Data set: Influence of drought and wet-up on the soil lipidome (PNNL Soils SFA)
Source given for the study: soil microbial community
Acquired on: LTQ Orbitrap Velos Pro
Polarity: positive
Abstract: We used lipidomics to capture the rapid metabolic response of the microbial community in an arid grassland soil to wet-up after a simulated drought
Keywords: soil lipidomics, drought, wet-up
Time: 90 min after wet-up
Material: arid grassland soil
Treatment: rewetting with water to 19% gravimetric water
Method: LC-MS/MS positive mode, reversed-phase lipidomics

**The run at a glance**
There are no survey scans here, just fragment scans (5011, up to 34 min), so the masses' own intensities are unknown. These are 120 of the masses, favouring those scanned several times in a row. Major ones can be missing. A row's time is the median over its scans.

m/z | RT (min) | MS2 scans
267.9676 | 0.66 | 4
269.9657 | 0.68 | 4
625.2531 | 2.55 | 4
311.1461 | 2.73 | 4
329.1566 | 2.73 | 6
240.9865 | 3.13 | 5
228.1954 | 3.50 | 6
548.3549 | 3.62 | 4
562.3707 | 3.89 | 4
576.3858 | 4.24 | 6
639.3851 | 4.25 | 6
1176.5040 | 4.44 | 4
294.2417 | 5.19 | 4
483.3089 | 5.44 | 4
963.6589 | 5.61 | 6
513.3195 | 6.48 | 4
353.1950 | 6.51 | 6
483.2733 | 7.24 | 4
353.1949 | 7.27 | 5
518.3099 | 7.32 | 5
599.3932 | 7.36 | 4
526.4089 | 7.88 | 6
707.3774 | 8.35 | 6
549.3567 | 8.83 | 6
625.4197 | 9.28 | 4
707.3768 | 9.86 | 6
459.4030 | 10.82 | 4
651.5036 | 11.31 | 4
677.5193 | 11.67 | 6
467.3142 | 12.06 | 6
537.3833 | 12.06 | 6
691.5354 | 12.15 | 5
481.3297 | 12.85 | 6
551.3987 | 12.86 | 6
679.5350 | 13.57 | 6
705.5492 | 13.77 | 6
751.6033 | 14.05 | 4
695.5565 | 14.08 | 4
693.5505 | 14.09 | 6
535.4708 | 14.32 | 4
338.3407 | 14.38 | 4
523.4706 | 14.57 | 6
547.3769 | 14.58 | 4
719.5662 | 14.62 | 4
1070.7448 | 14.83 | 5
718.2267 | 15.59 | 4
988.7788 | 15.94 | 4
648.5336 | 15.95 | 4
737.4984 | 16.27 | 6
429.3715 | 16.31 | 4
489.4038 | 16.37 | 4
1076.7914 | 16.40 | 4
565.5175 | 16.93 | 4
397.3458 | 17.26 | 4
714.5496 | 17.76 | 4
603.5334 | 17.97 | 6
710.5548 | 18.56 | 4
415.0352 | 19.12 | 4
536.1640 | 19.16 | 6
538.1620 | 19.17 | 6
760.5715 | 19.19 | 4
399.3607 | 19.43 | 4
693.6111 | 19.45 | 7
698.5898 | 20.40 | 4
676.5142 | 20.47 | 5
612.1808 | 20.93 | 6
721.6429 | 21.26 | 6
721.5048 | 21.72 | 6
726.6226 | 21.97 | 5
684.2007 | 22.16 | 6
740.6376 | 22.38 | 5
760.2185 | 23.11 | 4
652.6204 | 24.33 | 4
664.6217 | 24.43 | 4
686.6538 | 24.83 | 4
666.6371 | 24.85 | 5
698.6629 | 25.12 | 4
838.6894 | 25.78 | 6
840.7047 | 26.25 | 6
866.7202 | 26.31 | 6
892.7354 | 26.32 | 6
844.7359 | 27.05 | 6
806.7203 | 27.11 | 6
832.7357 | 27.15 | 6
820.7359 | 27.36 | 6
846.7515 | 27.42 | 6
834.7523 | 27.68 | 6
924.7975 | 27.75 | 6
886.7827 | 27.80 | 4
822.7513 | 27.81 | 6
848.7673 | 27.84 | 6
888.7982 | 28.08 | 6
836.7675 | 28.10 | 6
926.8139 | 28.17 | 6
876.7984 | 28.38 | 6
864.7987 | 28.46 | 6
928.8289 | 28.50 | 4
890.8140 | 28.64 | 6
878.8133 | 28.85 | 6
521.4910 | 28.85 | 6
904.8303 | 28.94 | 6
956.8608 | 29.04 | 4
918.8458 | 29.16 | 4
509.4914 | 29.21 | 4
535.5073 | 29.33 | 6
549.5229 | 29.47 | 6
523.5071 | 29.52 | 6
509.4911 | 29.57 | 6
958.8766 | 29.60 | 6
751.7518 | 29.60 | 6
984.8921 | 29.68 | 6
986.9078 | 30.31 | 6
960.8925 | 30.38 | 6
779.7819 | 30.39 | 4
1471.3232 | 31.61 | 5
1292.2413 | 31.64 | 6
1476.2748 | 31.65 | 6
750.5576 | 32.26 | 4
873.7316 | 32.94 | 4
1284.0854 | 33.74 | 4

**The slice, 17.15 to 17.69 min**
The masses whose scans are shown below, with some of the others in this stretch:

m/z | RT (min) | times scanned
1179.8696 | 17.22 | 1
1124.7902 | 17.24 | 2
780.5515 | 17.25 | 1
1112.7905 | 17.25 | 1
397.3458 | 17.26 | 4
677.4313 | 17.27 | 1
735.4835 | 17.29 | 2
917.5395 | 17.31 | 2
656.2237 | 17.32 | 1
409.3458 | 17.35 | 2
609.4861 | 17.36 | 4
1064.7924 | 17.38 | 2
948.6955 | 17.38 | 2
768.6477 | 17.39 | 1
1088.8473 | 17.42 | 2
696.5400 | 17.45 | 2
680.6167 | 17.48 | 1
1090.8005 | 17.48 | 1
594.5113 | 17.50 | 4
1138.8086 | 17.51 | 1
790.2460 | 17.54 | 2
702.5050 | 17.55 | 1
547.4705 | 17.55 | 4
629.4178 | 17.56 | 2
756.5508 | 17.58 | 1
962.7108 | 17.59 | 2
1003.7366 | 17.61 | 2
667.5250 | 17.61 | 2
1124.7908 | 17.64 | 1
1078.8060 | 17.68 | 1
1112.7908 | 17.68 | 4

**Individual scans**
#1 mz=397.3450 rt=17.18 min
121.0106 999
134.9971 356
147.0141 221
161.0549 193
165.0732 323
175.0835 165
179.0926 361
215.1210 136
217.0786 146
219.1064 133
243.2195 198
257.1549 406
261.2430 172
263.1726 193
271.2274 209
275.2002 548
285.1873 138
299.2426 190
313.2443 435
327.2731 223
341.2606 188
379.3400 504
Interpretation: Ion formula probably C28H45O+. A better scan would help confirm this. Some main peaks are unassigned, so the spectrum may be mixed.

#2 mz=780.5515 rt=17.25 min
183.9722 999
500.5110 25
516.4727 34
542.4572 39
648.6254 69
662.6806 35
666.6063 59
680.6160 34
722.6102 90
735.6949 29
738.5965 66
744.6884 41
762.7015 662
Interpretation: Ion formula probably C44H79NO8P+. A better scan would help confirm this. Some main peaks are unassigned, so the spectrum may be mixed.

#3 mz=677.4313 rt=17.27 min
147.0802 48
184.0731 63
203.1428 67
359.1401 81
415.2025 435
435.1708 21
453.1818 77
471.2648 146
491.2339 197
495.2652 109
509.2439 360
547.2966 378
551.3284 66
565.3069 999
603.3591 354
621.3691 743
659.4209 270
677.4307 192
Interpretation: Ion formula probably C42H62O5P+.
Annotated peaks:
  147.0802 C10H11O+
  203.1428 C14H19O+
  359.1401 C20H24O4P+
  415.2025 C24H32O4P+
  453.1818 C26H30O5P+
  471.2648 C28H40O4P+
  491.2339 C30H36O4P+ (C12H26O lost)
  495.2652 C30H40O4P+ (C12H22O lost)
  509.2439 C30H38O5P+ (C12H24 lost)
  547.2966 C34H44O4P+ (C8H18O lost)
  551.3284 C34H48O4P+ (C8H14O lost)
  565.3069 C34H46O5P+ (C8H16 lost)
  603.3591 C38H52O4P+ (C4H10O lost)
  621.3691 C38H54O5P+ (C4H8 lost)
  659.4209 C42H60O4P+ (H2O lost)
  677.4307 precursor

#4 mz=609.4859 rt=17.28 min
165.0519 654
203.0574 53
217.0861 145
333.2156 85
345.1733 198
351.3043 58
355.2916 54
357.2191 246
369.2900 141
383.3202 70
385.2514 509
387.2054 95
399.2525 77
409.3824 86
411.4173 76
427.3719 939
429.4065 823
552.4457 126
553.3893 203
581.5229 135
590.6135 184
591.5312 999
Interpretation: Ion formula probably C40H65O4+. Some main peaks are unassigned, so the spectrum may be mixed.

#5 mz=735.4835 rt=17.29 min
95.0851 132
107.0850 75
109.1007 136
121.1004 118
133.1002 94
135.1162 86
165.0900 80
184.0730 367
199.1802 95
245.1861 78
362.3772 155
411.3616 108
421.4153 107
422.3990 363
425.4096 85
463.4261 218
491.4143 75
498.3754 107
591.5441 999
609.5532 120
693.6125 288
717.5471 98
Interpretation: By mass alone: 135.1162 C10H15+, 133.1002 C10H13+, 121.1004 C9H13+, 109.1007 C8H13+, 107.0850 C8H11+, 95.0851 C7H11+.

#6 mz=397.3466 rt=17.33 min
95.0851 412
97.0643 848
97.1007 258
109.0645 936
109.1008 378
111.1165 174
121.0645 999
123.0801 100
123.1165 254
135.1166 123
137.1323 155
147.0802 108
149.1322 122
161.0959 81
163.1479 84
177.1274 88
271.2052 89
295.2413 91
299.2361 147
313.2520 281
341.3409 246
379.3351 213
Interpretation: Ion formula probably C28H45O+. A better scan would help confirm this.
Annotated peaks:
  95.0851 C7H11+
  97.0643 C6H9O+
  97.1007 C7H13+
  109.0645 C7H9O+
  109.1008 C8H13+
  111.1165 C8H15+
  121.0645 C8H9O+
  123.0801 C8H11O+
  123.1165 C9H15+
  135.1166 C10H15+
  137.1323 C10H17+
  147.0802 C10H11O+
  149.1322 C11H17+
  161.0959 C11H13O+
  163.1479 C12H19+
  177.1274 C12H17O+
  271.2052 C19H27O+ (C9H18 lost)
  295.2413 C22H31+ (C6H14O lost)
  299.2361 C21H31O+ (C7H14 lost)
  313.2520 C22H33O+ (C6H12 lost)
  379.3351 C28H43+ (H2O lost)
Candidates for C28H44O [M+H]+, with the chance of each:
  ergosta-5,7,24(28)-trien-3beta-ol, C=C(CCC(C)C1CCC2C3=CC=C4CC(O)CCC4(C)C3CCC21C)C(C)C: 0.25
  none of these: 0.75

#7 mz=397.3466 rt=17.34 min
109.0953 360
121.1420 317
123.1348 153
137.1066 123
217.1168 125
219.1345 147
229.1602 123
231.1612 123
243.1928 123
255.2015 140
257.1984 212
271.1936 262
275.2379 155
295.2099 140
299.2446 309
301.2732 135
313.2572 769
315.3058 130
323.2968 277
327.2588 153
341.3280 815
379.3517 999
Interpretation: Ion formula probably C28H45O+. A better scan would help confirm this. Some main peaks are unassigned, so the spectrum may be mixed.

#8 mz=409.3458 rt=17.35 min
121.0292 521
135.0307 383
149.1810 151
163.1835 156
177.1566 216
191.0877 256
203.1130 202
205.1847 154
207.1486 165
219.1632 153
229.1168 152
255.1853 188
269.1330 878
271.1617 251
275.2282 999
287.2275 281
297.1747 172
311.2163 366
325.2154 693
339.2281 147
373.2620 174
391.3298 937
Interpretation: Ion formula C29H45O+; adduct and structure open. A better scan would help confirm this. Some main peaks are unassigned, so the spectrum may be mixed.

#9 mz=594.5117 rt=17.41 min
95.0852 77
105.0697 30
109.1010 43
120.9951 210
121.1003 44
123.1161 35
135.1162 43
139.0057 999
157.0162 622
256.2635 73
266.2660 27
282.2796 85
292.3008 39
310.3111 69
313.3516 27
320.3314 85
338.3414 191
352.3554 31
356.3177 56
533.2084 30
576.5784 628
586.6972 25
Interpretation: Reads as inorganic or metal-containing ion. A better scan would help confirm this.

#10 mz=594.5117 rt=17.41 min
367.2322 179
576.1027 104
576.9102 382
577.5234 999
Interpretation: Reads as inorganic or metal-containing ion.

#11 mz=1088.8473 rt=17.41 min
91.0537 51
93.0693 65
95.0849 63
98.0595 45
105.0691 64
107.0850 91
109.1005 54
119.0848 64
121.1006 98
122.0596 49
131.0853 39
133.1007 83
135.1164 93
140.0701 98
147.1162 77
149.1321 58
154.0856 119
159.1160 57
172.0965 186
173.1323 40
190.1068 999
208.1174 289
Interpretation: By mass alone: 172.0965 C8H14NO3+, 159.1160 C12H15+, 154.0856 C8H12NO2+, 149.1321 C11H17+, 147.1162 C11H15+, 140.0701 C7H10NO2+, 135.1164 C10H15+, 133.1007 C10H13+, 121.1006 C9H13+, 119.0848 C9H11+, 109.1005 C8H13+, 107.0850 C8H11+, 105.0691 C8H9+, 95.0849 C7H11+, 93.0693 C7H9+, 91.0537 C7H7+.

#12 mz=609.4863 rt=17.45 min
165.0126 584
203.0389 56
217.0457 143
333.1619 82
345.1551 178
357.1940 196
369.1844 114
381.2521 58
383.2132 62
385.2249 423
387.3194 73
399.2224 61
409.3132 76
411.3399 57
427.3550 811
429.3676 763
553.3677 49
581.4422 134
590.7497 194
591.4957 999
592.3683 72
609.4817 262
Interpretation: Ion formula probably C40H65O4+. Some main peaks are unassigned, so the spectrum may be mixed.

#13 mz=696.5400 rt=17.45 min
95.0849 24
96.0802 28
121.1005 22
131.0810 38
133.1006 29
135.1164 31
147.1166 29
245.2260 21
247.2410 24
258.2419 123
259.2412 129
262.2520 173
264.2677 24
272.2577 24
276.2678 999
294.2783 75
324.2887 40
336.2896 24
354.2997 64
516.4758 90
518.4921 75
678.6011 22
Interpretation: A weak lead: HexCer 34:3;O2, C40H73NO8, [M+H]+.
Annotated peaks:
  258.2419 C15H32NO2+
  259.2412 C19H31+
  262.2520 C18H32N+
  276.2678 C19H34N+
  294.2783 C19H36NO+
  324.2887 C20H38NO2+
  354.2997 C21H40NO3+
  516.4758 C34H62NO2+ (C6H12O6 lost)
  518.4921 C34H64NO2+ (C6H10O6 lost)

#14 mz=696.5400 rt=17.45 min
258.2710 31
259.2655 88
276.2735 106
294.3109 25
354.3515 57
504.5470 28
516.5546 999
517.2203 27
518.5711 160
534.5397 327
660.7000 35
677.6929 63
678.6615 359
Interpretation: Ion formula C40H74NO8+; adduct and structure open. A better scan would help confirm this.

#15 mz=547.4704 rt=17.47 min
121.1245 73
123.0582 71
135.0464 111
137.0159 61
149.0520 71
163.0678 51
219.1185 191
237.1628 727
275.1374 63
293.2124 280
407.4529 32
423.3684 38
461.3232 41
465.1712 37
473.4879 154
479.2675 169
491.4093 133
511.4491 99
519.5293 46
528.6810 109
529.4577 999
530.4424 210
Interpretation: Ion formula probably C35H63O4+.
Annotated peaks:
  237.1628 C18H21+
  491.4093 C31H55O4+ (C4H8 lost)
  511.4491 C35H59O2+ (2 H2O lost)
  529.4577 C35H61O3+ (H2O lost)

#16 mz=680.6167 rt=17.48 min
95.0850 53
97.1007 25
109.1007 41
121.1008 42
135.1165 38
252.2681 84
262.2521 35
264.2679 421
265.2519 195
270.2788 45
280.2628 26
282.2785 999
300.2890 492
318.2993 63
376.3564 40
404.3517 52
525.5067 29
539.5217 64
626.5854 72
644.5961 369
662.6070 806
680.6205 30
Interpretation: Likely the lipid Cer 42:2;O4 (C42H81NO5, [M+H]+).
Annotated peaks:
  95.0850 C7H11+
  109.1007 C8H13+
  121.1008 C9H13+
  252.2681 C17H34N+
  264.2679 C18H34N+
  265.2519 C18H33O+
  270.2788 C17H36NO+
  282.2785 C18H36NO+
  300.2890 C18H38NO2+
  318.2993 C18H40NO3+
  376.3564 C25H46NO+
  626.5854 C42H76NO2+ (3 H2O lost)
  644.5961 C42H78NO3+ (2 H2O lost)
  662.6070 C42H80NO4+ (H2O lost)
  680.6205 precursor

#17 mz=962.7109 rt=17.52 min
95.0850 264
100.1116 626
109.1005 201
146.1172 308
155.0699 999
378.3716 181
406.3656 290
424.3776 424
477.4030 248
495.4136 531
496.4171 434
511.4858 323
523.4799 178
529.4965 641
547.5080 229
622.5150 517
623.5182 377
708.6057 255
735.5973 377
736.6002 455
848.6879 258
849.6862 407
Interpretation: By mass alone: 155.0699 C8H11O3+, 146.1172 C7H16NO2+, 109.1005 C8H13+, 100.1116 C6H14N+, 95.0850 C7H11+.

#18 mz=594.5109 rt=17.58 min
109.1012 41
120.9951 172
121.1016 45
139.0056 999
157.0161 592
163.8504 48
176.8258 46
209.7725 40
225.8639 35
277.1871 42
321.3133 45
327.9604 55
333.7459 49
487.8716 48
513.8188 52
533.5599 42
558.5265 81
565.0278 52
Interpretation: Reads as inorganic or metal-containing ion. A better scan would help confirm this.

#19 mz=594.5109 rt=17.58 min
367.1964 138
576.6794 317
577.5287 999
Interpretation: Reads as inorganic or metal-containing ion. A better scan would help confirm this.

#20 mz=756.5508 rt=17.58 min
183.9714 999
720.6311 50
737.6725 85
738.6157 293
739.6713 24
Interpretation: Ion formula probably C42H79NO8P+. A better scan would help confirm this. Some main peaks are unassigned, so the spectrum may be mixed.

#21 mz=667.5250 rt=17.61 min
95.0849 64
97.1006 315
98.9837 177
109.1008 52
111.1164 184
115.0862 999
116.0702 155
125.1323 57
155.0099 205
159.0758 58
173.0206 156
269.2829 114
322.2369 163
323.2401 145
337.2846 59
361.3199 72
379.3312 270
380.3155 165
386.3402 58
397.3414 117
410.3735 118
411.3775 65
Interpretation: Ion formula probably C36H76O8P+.

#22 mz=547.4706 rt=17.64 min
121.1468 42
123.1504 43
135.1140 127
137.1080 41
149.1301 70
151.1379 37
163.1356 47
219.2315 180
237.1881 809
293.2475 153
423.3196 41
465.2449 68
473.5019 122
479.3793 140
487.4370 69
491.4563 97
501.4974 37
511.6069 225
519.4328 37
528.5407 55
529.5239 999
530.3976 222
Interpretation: Ion formula C35H63O4+; adduct and structure open. A better scan would help confirm this. Some main peaks are unassigned, so the spectrum may be mixed.

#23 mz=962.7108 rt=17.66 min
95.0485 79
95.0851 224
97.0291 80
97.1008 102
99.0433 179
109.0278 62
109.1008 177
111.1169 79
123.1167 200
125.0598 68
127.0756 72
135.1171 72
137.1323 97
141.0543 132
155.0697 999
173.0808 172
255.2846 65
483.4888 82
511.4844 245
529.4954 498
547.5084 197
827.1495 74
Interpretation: By mass alone: 155.0697 C8H11O3+, 141.0543 C7H9O3+, 137.1323 C10H17+, 135.1171 C10H15+, 127.0756 C7H11O2+, 125.0598 C7H9O2+, 123.1167 C9H15+, 111.1169 C8H15+, 109.1008 C8H13+, 109.0278 C6H5O2+, 97.1008 C7H13+, 95.0851 C7H11+.

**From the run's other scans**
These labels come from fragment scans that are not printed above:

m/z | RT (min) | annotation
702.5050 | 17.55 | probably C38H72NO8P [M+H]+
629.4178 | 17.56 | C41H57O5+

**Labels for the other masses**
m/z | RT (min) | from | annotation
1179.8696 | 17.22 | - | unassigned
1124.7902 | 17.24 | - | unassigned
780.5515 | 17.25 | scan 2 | tentatively C44H79NO8P+ (the spectrum may be mixed)
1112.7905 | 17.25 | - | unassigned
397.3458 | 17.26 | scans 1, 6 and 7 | tentatively C28H45O+ (the spectrum may be mixed)
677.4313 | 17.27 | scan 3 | tentatively C42H62O5P+
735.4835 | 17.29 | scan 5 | unassigned
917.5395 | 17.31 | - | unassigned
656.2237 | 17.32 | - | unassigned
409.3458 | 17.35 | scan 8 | probably C29H45O+ (the spectrum may be mixed)
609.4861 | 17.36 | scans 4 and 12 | tentatively C40H65O4+ (the spectrum may be mixed)
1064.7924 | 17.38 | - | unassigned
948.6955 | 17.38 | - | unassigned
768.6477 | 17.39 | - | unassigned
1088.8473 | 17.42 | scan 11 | unassigned
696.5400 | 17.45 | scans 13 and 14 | tentatively HexCer 34:3;O2, C40H73NO8 [M+H]+
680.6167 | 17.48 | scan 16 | likely Cer 42:2;O4, C42H81NO5 [M+H]+
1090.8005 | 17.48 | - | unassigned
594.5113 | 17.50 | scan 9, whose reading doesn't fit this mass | unassigned
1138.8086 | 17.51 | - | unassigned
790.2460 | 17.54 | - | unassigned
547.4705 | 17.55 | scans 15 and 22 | tentatively C35H63O4+
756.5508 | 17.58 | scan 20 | tentatively C42H79NO8P+ (the spectrum may be mixed)
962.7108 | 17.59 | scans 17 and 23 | unassigned
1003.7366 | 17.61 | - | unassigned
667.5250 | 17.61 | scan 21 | tentatively C36H76O8P+
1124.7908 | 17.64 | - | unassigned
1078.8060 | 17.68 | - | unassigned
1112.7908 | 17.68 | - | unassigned